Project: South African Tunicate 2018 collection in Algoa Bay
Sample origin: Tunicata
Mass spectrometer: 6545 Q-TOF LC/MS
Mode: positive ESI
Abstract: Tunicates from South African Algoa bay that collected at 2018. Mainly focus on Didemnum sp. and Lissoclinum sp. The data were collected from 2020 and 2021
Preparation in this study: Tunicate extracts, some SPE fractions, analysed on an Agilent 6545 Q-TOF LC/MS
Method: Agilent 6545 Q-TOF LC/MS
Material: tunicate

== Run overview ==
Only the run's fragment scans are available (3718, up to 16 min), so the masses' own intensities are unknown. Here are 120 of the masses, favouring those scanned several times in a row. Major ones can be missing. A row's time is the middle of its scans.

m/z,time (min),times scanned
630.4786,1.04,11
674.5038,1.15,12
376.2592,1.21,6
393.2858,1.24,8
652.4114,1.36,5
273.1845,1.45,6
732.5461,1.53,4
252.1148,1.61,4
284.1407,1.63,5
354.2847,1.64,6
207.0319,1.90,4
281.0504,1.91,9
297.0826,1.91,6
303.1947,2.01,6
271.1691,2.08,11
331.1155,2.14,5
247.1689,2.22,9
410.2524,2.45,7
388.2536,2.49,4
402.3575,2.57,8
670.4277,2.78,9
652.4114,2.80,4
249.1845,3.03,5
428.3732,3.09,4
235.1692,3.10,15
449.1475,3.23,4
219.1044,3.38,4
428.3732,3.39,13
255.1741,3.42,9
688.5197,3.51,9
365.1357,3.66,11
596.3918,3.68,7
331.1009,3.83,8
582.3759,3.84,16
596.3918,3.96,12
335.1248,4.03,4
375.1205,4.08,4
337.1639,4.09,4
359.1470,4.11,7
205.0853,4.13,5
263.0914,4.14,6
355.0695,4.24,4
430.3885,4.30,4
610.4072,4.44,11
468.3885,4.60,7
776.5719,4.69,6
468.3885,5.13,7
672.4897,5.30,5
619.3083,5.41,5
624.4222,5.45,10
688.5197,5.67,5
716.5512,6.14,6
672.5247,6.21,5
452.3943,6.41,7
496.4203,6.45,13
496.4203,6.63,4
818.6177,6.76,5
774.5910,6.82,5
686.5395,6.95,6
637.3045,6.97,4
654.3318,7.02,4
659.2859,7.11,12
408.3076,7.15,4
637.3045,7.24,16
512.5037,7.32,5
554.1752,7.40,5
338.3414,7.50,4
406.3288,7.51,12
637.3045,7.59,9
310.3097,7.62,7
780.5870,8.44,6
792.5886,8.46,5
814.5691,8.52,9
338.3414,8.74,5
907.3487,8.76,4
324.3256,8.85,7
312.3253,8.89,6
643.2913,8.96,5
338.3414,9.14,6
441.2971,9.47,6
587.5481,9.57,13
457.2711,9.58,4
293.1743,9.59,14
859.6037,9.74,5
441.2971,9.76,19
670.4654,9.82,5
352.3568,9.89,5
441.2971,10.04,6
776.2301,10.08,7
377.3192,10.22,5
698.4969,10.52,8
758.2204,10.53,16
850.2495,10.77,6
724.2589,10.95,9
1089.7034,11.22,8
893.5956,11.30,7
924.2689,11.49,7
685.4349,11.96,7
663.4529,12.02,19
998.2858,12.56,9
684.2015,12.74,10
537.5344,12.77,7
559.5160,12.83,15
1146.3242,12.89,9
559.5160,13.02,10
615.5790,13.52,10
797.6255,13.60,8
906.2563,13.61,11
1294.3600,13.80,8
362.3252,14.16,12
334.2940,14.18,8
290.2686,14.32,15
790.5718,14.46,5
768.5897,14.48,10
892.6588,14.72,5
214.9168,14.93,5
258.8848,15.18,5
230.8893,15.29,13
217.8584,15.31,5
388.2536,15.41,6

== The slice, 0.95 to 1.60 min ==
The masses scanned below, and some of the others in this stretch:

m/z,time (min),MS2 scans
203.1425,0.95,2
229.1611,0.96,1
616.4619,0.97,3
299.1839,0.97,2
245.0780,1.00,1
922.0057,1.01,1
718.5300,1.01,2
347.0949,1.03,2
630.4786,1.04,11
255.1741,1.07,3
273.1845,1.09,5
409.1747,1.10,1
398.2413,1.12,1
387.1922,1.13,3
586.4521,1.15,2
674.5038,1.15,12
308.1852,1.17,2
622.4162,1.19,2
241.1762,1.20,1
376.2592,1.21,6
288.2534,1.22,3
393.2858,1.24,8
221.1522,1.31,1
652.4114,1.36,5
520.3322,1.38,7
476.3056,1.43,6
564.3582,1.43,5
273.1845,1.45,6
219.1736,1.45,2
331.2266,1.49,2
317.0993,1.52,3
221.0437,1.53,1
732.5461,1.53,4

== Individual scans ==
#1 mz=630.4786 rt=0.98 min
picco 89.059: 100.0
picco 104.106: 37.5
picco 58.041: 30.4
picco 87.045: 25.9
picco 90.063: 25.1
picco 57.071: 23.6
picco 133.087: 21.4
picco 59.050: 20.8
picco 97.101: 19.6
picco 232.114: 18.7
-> Tentative composition C31H68NO11+. A better scan would help confirm this. Confidence 0.73.
Peaks:
- m/z 59.050 C3H7O+
- m/z 87.045 C4H7O2+
- m/z 89.059 C4H9O2+
- m/z 97.101 C7H13+
- m/z 133.087 C6H13O3+
Ranked candidates for C31H64O11 [M+NH4]+:
- 25% CCCCCCCCCCCOCCOCCOCCOCCOCCOCCOCCOCCOCCOCCO
- 3% CCCCCCOCCOCCOCCOCCOCCOCCOCCOCCOCCOCCOCCCCC
- 72% other

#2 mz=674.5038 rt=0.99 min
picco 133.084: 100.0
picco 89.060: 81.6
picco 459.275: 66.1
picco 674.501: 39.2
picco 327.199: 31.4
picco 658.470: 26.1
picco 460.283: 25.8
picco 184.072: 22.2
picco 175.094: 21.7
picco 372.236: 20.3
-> Tentative composition C33H72NO12+. A better scan would help confirm this.

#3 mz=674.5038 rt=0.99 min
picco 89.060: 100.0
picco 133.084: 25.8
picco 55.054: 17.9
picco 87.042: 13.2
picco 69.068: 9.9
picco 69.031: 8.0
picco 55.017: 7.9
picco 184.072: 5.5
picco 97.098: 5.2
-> [M+NH4]+ of C33H68O12; best candidate, uncertain: PPG (11), CC(O)COC(C)COC(C)COC(C)COC(C)COC(C)COC(C)COC(C)COC(C)COC(C)COC(C)CO. A better scan would help confirm this. Confidence 0.63.
Peaks:
- m/z 55.017 C3H3O+
- m/z 55.054 C4H7+
- m/z 89.060 C4H9O2+
Ranked candidates for C33H68O12 [M+NH4]+:
- 63% PPG (11), CC(O)COC(C)COC(C)COC(C)COC(C)COC(C)COC(C)COC(C)COC(C)COC(C)COC(C)CO
- 37% other

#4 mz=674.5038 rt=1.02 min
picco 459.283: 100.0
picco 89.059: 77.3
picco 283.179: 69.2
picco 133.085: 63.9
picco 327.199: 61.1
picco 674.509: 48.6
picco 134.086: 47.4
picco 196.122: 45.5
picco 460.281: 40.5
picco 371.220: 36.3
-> Tentative composition C33H72NO12+. A better scan would help confirm this.

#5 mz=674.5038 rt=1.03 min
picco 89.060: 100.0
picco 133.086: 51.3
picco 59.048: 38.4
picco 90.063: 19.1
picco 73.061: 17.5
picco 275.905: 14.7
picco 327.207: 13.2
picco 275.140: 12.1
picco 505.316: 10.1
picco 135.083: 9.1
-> [M+NH4]+ of C33H68O12; best candidate, uncertain: PPG (11), CC(O)COC(C)COC(C)COC(C)COC(C)COC(C)COC(C)COC(C)COC(C)COC(C)COC(C)CO. Confidence 0.63. Class: Organooxygen compounds. A better scan would help confirm this.
Peaks:
- m/z 59.048 C3H7O+
- m/z 89.060 C4H9O2+
- m/z 133.086 C6H13O3+
Ranked candidates for C33H68O12 [M+NH4]+:
- 63% PPG (11), CC(O)COC(C)COC(C)COC(C)COC(C)COC(C)COC(C)COC(C)COC(C)COC(C)COC(C)CO
- 37% other

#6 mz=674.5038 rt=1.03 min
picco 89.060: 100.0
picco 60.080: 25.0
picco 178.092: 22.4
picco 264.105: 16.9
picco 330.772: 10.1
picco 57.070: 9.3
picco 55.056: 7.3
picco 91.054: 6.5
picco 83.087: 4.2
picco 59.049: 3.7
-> Tentative composition C33H72NO12+. Confidence 0.52.
Peaks:
- m/z 57.070 C4H9+
- m/z 89.060 C4H9O2+
- m/z 91.054 C7H7+

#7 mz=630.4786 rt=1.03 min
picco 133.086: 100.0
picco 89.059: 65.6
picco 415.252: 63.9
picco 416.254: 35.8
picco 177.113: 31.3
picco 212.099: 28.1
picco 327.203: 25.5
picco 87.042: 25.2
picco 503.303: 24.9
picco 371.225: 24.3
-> Tentative composition C31H68NO11+. Confidence 0.74.
Peaks:
- m/z 89.059 C4H9O2+
- m/z 133.086 C6H13O3+
- m/z 415.252 C18H39O10+

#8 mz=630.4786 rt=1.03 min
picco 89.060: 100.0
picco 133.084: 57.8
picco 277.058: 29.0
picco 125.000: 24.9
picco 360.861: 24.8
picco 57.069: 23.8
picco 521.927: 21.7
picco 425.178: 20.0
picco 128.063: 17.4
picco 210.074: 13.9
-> Ion C31H68NO11+, likely [M+NH4]+ of C31H64O11; structure open.

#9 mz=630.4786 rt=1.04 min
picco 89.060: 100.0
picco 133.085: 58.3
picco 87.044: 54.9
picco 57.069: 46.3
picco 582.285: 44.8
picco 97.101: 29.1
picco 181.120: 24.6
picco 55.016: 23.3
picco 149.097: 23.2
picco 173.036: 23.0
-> Ion C31H68NO11+, likely [M+NH4]+ of C31H64O11; structure open. Confidence 0.74.
Peaks:
- m/z 57.069 C4H9+
- m/z 87.044 C4H7O2+
- m/z 89.060 C4H9O2+
- m/z 97.101 C7H13+
- m/z 133.085 C6H13O3+
- m/z 149.097 C10H13O+
Ranked candidates for C31H64O11 [M+NH4]+:
- 11% CCCCCCCCCCCOCCOCCOCCOCCOCCOCCOCCOCCOCCOCCO
- 89% other

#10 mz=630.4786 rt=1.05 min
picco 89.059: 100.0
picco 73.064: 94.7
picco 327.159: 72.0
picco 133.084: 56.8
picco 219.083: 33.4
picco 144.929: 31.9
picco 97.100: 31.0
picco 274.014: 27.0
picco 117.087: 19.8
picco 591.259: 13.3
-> Ion C31H68NO11+, likely [M+NH4]+ of C31H64O11; structure open.

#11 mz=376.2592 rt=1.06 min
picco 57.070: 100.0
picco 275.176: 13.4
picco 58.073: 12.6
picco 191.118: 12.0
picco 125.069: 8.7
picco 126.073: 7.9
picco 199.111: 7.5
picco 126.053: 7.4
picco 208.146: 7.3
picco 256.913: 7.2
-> Tentative composition C21H34N3O3+. Confidence 0.57.
Peaks:
- m/z 57.070 C4H9+
- m/z 191.118 C11H15N2O+
- m/z 199.111 C14H15O+
- m/z 275.176 C16H23N2O2+
Ranked candidates for C21H33N3O3 [M+H]+:
- 15% CC(C)(C)C(=O)Nc1cc(NC(=O)C(C)(C)C)cc(NC(=O)C(C)(C)C)c1
- 85% other

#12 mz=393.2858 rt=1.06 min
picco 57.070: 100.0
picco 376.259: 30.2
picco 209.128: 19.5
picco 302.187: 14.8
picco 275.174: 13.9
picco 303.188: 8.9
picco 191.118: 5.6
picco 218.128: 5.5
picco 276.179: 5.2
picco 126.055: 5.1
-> [M+NH4]+ of C21H33N3O3; best candidate, uncertain: CC(C)(C)C(=O)Nc1cc(NC(=O)C(C)(C)C)cc(NC(=O)C(C)(C)C)c1. Confidence 0.69.
Peaks:
- m/z 57.070 C4H9+
- m/z 126.055 C6H8NO2+
- m/z 191.118 C11H15N2O+
- m/z 209.128 C11H17N2O2+
- m/z 218.128 C12H16N3O+
- m/z 302.187 C19H26O3+•
- m/z 376.259 C21H34N3O3+ (NH3 lost)
Ranked candidates for C21H33N3O3 [M+NH4]+:
- 69% CC(C)(C)C(=O)Nc1cc(NC(=O)C(C)(C)C)cc(NC(=O)C(C)(C)C)c1
- 4% CC(C)(C)C(=O)Nc1cccc(NC(=O)C(C)(C)C)c1NC(=O)C(C)(C)C
- 27% other

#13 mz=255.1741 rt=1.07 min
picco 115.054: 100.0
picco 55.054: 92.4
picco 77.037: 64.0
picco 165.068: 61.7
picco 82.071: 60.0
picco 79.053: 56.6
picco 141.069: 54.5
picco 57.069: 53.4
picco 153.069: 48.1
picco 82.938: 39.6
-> Tentative composition C18H23O+.

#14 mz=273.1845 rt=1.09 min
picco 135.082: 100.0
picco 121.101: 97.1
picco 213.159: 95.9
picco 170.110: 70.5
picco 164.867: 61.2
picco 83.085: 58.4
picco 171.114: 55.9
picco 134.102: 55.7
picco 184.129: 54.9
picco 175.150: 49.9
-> Tentative composition C18H25O2+. A better scan would help confirm this. Some main peaks are unassigned, so the spectrum may be mixed.

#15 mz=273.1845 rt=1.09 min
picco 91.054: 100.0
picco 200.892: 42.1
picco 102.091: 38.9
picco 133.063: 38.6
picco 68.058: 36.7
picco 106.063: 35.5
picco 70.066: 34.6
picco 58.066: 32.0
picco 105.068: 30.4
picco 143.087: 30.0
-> By mass alone: 91.054 C7H7+. Formula: undetermined. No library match.

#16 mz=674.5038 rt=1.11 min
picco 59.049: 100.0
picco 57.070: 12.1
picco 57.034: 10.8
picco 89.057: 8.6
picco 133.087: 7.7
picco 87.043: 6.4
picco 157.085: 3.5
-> [M+NH4]+ of C33H68O12; best candidate, uncertain: PPG (11), CC(O)COC(C)COC(C)COC(C)COC(C)COC(C)COC(C)COC(C)COC(C)COC(C)COC(C)CO. Confidence 0.66. Class: Organooxygen compounds. A better scan would help confirm this.
Peaks:
- m/z 57.034 C3H5O+
- m/z 57.070 C4H9+
- m/z 59.049 C3H7O+
Ranked candidates for C33H68O12 [M+NH4]+:
- 66% PPG (11), CC(O)COC(C)COC(C)COC(C)COC(C)COC(C)COC(C)COC(C)COC(C)COC(C)COC(C)CO
- 34% other

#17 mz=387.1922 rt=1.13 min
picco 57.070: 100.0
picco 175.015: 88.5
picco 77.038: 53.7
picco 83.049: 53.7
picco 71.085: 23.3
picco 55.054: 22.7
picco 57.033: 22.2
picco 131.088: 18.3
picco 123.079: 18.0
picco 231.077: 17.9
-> Tentative composition C21H27N2O5+. A better scan would help confirm this. Confidence 0.73.
Peaks:
- m/z 55.054 C4H7+
- m/z 57.033 C3H5O+
- m/z 57.070 C4H9+
- m/z 71.085 C5H11+
- m/z 77.038 C6H5+
- m/z 83.049 C5H7O+
- m/z 231.077 C12H11N2O3+

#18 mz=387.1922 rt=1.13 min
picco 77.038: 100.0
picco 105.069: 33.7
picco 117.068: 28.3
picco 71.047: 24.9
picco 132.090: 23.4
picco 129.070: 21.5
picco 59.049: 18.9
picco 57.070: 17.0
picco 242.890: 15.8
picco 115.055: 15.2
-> Tentative composition C21H27N2O5+. A better scan would help confirm this. Confidence 0.74.
Peaks:
- m/z 57.070 C4H9+
- m/z 59.049 C3H7O+
- m/z 77.038 C6H5+
- m/z 105.069 C8H9+
- m/z 115.055 C9H7+
- m/z 129.070 C10H9+

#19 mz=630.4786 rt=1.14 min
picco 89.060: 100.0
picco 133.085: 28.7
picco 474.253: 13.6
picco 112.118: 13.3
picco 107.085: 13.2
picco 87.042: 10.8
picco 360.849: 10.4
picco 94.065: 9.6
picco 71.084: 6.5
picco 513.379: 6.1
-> Ion C31H68NO11+, likely [M+NH4]+ of C31H64O11; structure open. Confidence 0.74.
Peaks:
- m/z 89.060 C4H9O2+
- m/z 107.085 C8H11+
- m/z 133.085 C6H13O3+
- m/z 513.379 C29H53O7+

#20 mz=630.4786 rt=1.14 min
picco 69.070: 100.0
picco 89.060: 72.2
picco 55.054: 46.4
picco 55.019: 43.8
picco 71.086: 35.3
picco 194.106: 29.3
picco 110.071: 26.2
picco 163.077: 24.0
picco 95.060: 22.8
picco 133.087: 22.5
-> Ion C31H68NO11+, likely [M+NH4]+ of C31H64O11; structure open. Confidence 0.74.
Peaks:
- m/z 55.019 C3H3O+
- m/z 55.054 C4H7+
- m/z 69.070 C5H9+
- m/z 71.086 C5H11+
- m/z 89.060 C4H9O2+
- m/z 133.087 C6H13O3+
Ranked candidates for C31H64O11 [M+NH4]+:
- 7% CCCCCCCCCCCOCCOCCOCCOCCOCCOCCOCCOCCOCCOCCO
- 4% CCCCCC(CCCCC)OCCOCCOCCOCCOCCOCCOCCOCCOCCOCCO
- 4% CCCCCCOCCOCCOCCOCCOCCOCCOCCOCCOCCOCCOCCCCC
- 3% CCCCCCOCCOCCOCCOCCOCCOCCOCCOCCOCCOCCOCC(C)CC
- 3% CCCCCCCCCCCCCOC(O)COCCOCCOCCOCCOCCOCCOCCOCCO
- 79% other

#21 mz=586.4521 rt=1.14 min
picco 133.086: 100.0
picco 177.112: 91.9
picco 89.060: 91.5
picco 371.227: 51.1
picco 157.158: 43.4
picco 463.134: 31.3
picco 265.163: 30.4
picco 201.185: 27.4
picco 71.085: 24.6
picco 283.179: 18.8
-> Tentative composition C29H64NO10+. Confidence 0.57.
Peaks:
- m/z 71.085 C5H11+
- m/z 89.060 C4H9O2+
- m/z 133.086 C6H13O3+
- m/z 157.158 C10H21O+
- m/z 177.112 C8H17O4+
- m/z 201.185 C12H25O2+
- m/z 265.163 C12H25O6+
- m/z 283.179 C15H25NO4+•
- m/z 371.227 C16H35O9+

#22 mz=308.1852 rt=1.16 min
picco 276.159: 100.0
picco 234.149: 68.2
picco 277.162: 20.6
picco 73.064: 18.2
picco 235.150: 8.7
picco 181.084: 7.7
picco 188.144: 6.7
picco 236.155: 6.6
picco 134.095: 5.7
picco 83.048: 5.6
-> Ion C17H26NO4+, likely [M+H]+ of C17H25NO4; structure open. Confidence 0.82.
Peaks:
- m/z 73.064 C4H9O+
- m/z 188.144 C13H18N+
- m/z 234.149 C14H20NO2+ (C3H6O2 lost)
- m/z 276.159 C16H22NO3+ (CH4O lost)

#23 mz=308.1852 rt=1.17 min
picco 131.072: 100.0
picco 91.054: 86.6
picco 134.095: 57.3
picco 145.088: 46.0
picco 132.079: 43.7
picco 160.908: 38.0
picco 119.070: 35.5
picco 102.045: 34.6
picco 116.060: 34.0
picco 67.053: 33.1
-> Tentative composition C17H26NO4+. Confidence 0.88.
Peaks:
- m/z 67.053 C5H7+
- m/z 91.054 C7H7+
- m/z 119.070 C5H11O3+
- m/z 131.072 C9H9N+•
- m/z 145.088 C10H11N+•

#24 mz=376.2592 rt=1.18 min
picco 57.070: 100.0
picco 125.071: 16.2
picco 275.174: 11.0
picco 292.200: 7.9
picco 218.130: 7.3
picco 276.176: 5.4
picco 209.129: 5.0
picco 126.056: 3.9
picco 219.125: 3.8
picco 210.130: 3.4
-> Appears at about the same time as scan 12, and together they fit one molecule, C21H33N3O3, as [M+NH4]+ there and [M+H]+ here. [M+H]+ of C21H33N3O3, probably CC(C)(C)C(=O)Nc1cc(NC(=O)C(C)(C)C)cc(NC(=O)C(C)(C)C)c1. Confidence 0.71.
Peaks:
- m/z 57.070 C4H9+ from *C(C)(C)C
- m/z 125.071 C6H9N2O+
- m/z 209.129 C11H17N2O2+
- m/z 275.174 C16H23N2O2+ from *c1cc(NC(=O)C(C)(C)C)cc(NC(=O)C(C)(C)C)c1
Ranked candidates for C21H33N3O3 [M+H]+:
- 71% CC(C)(C)C(=O)Nc1cc(NC(=O)C(C)(C)C)cc(NC(=O)C(C)(C)C)c1
- 29% other

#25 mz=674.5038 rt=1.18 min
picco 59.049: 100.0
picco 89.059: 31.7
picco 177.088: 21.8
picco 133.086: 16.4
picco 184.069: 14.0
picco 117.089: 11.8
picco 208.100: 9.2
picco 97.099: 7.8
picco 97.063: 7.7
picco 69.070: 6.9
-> [M+NH4]+ of C33H68O12, probably PPG (11), CC(O)COC(C)COC(C)COC(C)COC(C)COC(C)COC(C)COC(C)COC(C)COC(C)COC(C)CO. Confidence 0.83.
Peaks:
- m/z 59.049 C3H7O+
- m/z 69.070 C5H9+
- m/z 89.059 C4H9O2+ from *COC(C)CO
- m/z 133.086 C6H13O3+
Ranked candidates for C33H68O12 [M+NH4]+:
- 83% PPG (11), CC(O)COC(C)COC(C)COC(C)COC(C)COC(C)COC(C)COC(C)COC(C)COC(C)COC(C)CO
- 17% other

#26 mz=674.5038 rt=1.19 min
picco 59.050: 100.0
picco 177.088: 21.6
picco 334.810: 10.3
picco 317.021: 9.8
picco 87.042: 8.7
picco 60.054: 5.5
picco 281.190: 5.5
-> Tentative composition C33H72NO12+. A better scan would help confirm this. Confidence 0.72.
Peaks:
- m/z 59.050 C3H7O+
- m/z 281.190 C20H25O+
Ranked candidates for C33H68O12 [M+NH4]+:
- 24% CCCCCCCCCCCOCCOCCOCCOCCOCCOCCOCCOCCOCCOCCOCCO
- 76% other

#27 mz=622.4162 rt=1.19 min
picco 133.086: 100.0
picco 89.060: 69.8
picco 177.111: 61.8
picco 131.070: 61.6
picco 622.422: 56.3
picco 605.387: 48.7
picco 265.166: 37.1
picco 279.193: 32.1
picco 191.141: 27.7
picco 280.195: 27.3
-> Losses from the precursor: NH3 to 605.387. By mass alone: 89.060 C4H9O2+. Formula: undetermined. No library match.

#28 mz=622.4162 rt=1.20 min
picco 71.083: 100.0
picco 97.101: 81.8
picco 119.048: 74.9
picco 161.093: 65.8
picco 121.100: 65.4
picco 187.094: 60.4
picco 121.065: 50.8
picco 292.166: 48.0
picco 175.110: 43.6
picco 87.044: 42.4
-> By mass alone: 121.100 C9H13+, 121.065 C8H9O+, 97.101 C7H13+, 87.044 C4H7O2+. Formula: undetermined. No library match.

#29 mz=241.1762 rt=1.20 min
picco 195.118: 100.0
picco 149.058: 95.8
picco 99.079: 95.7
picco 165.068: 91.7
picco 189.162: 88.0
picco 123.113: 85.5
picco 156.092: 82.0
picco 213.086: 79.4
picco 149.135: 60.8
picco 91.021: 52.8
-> Formula: undetermined. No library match.

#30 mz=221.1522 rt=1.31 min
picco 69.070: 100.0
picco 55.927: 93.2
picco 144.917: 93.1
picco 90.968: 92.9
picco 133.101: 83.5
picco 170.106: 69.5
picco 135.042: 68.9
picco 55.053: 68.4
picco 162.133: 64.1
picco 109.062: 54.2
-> By mass alone: 133.101 C10H13+, 69.070 C5H9+. Formula: undetermined. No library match.

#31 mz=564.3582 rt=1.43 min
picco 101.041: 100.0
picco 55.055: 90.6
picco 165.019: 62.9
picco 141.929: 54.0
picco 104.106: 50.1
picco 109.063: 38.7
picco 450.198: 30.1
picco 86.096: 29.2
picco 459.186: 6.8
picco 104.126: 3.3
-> Tentative composition C24H54NO13+. A better scan would help confirm this.

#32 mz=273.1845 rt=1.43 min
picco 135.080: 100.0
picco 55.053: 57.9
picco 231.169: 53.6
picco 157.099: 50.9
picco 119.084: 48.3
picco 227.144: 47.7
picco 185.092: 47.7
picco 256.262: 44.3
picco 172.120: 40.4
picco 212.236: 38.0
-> Tentative composition C18H25O2+.

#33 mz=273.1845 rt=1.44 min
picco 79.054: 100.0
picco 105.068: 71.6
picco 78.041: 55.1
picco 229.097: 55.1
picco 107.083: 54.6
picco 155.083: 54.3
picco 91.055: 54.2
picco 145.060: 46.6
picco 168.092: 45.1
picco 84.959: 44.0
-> Tentative composition C18H25O2+. Some main peaks are unassigned, so the spectrum may be mixed.

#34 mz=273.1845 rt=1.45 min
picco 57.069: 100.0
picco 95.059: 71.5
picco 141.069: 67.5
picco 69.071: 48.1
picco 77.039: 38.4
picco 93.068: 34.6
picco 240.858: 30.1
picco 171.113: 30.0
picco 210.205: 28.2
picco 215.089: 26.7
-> Tentative composition C18H25O2+. A better scan would help confirm this.

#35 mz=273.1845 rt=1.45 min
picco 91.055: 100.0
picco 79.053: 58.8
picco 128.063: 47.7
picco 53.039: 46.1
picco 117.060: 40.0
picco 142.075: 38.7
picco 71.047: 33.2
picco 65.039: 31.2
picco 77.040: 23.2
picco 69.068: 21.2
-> Composition C18H25O2+; not identified further.

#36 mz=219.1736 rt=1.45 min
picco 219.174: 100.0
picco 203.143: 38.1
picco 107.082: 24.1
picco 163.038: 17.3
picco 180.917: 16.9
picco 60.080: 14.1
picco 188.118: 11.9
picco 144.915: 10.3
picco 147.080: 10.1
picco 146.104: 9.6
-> Formula: undetermined. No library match.

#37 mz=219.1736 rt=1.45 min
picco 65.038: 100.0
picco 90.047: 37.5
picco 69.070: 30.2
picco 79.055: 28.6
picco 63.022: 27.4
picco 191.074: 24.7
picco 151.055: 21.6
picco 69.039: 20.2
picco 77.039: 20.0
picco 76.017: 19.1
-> Tentative composition C15H23O+. The call may need more than this one scan. Confidence 0.73.
Peaks:
- m/z 63.022 C5H3+
- m/z 65.038 C5H5+
- m/z 69.070 C5H9+
- m/z 77.039 C6H5+
- m/z 79.055 C6H7+
- m/z 90.047 C7H6+•

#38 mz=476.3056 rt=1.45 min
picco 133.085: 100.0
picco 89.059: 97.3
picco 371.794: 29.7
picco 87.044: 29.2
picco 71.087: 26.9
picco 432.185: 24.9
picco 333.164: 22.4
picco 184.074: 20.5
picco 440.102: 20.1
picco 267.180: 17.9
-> [M+NH4]+ of C20H42O11, probably decaethylene glycol, OCCOCCOCCOCCOCCOCCOCCOCCOCCOCCO. Confidence 0.87.
Peaks:
- m/z 87.044 C4H7O2+
- m/z 89.059 C4H9O2+ from *CCOCCO
- m/z 133.085 C6H13O3+ from *CCOCCOCCO
- m/z 267.180 C12H27O6+ from *CCOCCOCCOCCOCCOCCO
Ranked candidates for C20H42O11 [M+NH4]+:
- 87% decaethylene glycol, OCCOCCOCCOCCOCCOCCOCCOCCOCCOCCO
- 13% other

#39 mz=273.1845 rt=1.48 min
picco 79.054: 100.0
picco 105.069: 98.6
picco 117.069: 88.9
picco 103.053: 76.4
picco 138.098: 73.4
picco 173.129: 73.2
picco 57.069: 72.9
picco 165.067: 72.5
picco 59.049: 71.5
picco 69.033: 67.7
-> By mass alone: 105.069 C8H9+, 79.054 C6H7+, 59.049 C3H7O+, 57.069 C4H9+. Formula: undetermined. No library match.

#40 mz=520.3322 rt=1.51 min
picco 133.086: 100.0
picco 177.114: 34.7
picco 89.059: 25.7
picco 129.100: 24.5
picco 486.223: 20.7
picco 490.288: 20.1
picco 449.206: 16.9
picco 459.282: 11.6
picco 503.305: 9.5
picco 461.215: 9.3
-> Composition C22H50NO12+; not identified further. Confidence 0.96.
Peaks:
- m/z 89.059 C4H9O2+
- m/z 133.086 C6H13O3+
- m/z 177.114 C11H15NO+•
- m/z 459.282 C20H43O11+ (C2H7NO lost)
- m/z 503.305 C22H47O12+ (NH3 lost)

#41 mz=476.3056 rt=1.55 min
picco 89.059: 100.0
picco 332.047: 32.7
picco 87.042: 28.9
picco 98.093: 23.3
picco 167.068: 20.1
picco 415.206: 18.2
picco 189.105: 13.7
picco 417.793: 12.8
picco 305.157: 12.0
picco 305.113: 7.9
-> [M+NH4]+ of C20H42O11, probably decaethylene glycol, OCCOCCOCCOCCOCCOCCOCCOCCOCCOCCO. Some main peaks are unassigned, so the spectrum may be mixed.

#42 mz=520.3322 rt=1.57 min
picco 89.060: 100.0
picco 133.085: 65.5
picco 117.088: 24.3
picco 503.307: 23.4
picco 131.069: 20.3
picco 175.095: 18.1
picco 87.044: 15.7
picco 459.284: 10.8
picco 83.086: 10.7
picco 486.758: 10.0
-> [M+NH4]+ of C22H46O12, probably undecaethylene glycol, OCCOCCOCCOCCOCCOCCOCCOCCOCCOCCOCCO. A better scan would help confirm this. Confidence 0.81.
Peaks:
- m/z 83.086 C6H11+
- m/z 87.044 C4H7O2+
- m/z 89.060 C4H9O2+ from *CCOCCO
- m/z 503.307 C22H47O12+ (NH3 lost)
Ranked candidates for C22H46O12 [M+NH4]+:
- 81% undecaethylene glycol, OCCOCCOCCOCCOCCOCCOCCOCCOCCOCCOCCO
- 19% other

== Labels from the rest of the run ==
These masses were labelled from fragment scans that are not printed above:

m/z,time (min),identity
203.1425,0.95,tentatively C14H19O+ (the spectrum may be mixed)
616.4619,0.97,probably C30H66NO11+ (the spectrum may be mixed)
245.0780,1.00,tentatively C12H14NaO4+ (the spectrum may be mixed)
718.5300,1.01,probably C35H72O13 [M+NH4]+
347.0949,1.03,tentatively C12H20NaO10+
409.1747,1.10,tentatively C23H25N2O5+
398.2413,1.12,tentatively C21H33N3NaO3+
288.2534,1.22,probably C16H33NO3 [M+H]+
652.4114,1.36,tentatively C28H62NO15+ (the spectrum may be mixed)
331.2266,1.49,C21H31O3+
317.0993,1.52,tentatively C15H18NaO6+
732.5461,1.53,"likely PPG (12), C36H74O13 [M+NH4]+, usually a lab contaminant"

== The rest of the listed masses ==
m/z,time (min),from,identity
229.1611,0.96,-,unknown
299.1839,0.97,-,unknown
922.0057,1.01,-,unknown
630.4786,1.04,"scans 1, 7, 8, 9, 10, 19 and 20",probably C31H64O11 [M+NH4]+
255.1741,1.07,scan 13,tentatively C18H23O+
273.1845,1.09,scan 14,tentatively C18H25O2+ (the spectrum may be mixed)
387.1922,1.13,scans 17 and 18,tentatively C21H27N2O5+
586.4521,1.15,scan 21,tentatively C29H64NO10+
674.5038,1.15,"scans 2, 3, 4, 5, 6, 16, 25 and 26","likely PPG (11), C33H68O12 [M+NH4]+, usually a lab contaminant"
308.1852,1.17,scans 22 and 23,probably C17H25NO4 [M+H]+
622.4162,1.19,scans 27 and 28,unknown
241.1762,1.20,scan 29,unknown
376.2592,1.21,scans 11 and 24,"likely CC(C)(C)C(=O)Nc1cc(NC(=O)C(C)(C)C)cc(NC(=O)C(C)(C)C)c1, C21H33N3O3 [M+H]+, usually a lab contaminant"
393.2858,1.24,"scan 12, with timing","probably [M+NH4]+ of the molecule that gives 376.2592 (C21H33N3O3), usually a lab contaminant"
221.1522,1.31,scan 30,unknown
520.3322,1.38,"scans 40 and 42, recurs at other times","likely undecaethylene glycol, C22H46O12 [M+NH4]+, usually a lab contaminant (perhaps background, or a peak's tail)"
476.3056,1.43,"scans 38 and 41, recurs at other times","likely decaethylene glycol, C20H42O11 [M+NH4]+, usually a lab contaminant (perhaps background, or a peak's tail)"
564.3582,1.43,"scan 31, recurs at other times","tentatively C24H54NO13+ (perhaps background, or a peak's tail)"
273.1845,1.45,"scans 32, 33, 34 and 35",tentatively C18H25O2+
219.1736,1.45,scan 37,tentatively C15H23O+
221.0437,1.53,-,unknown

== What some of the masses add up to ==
- At 1.21 min, 2 masses probably come from one molecule, likely CC(C)(C)C(=O)Nc1cc(NC(=O)C(C)(C)C)cc(NC(=O)C(C)(C)C)c1 (C21H33N3O3), usually a lab contaminant: 376.2592 [M+H]+ and 393.2858 [M+NH4]+.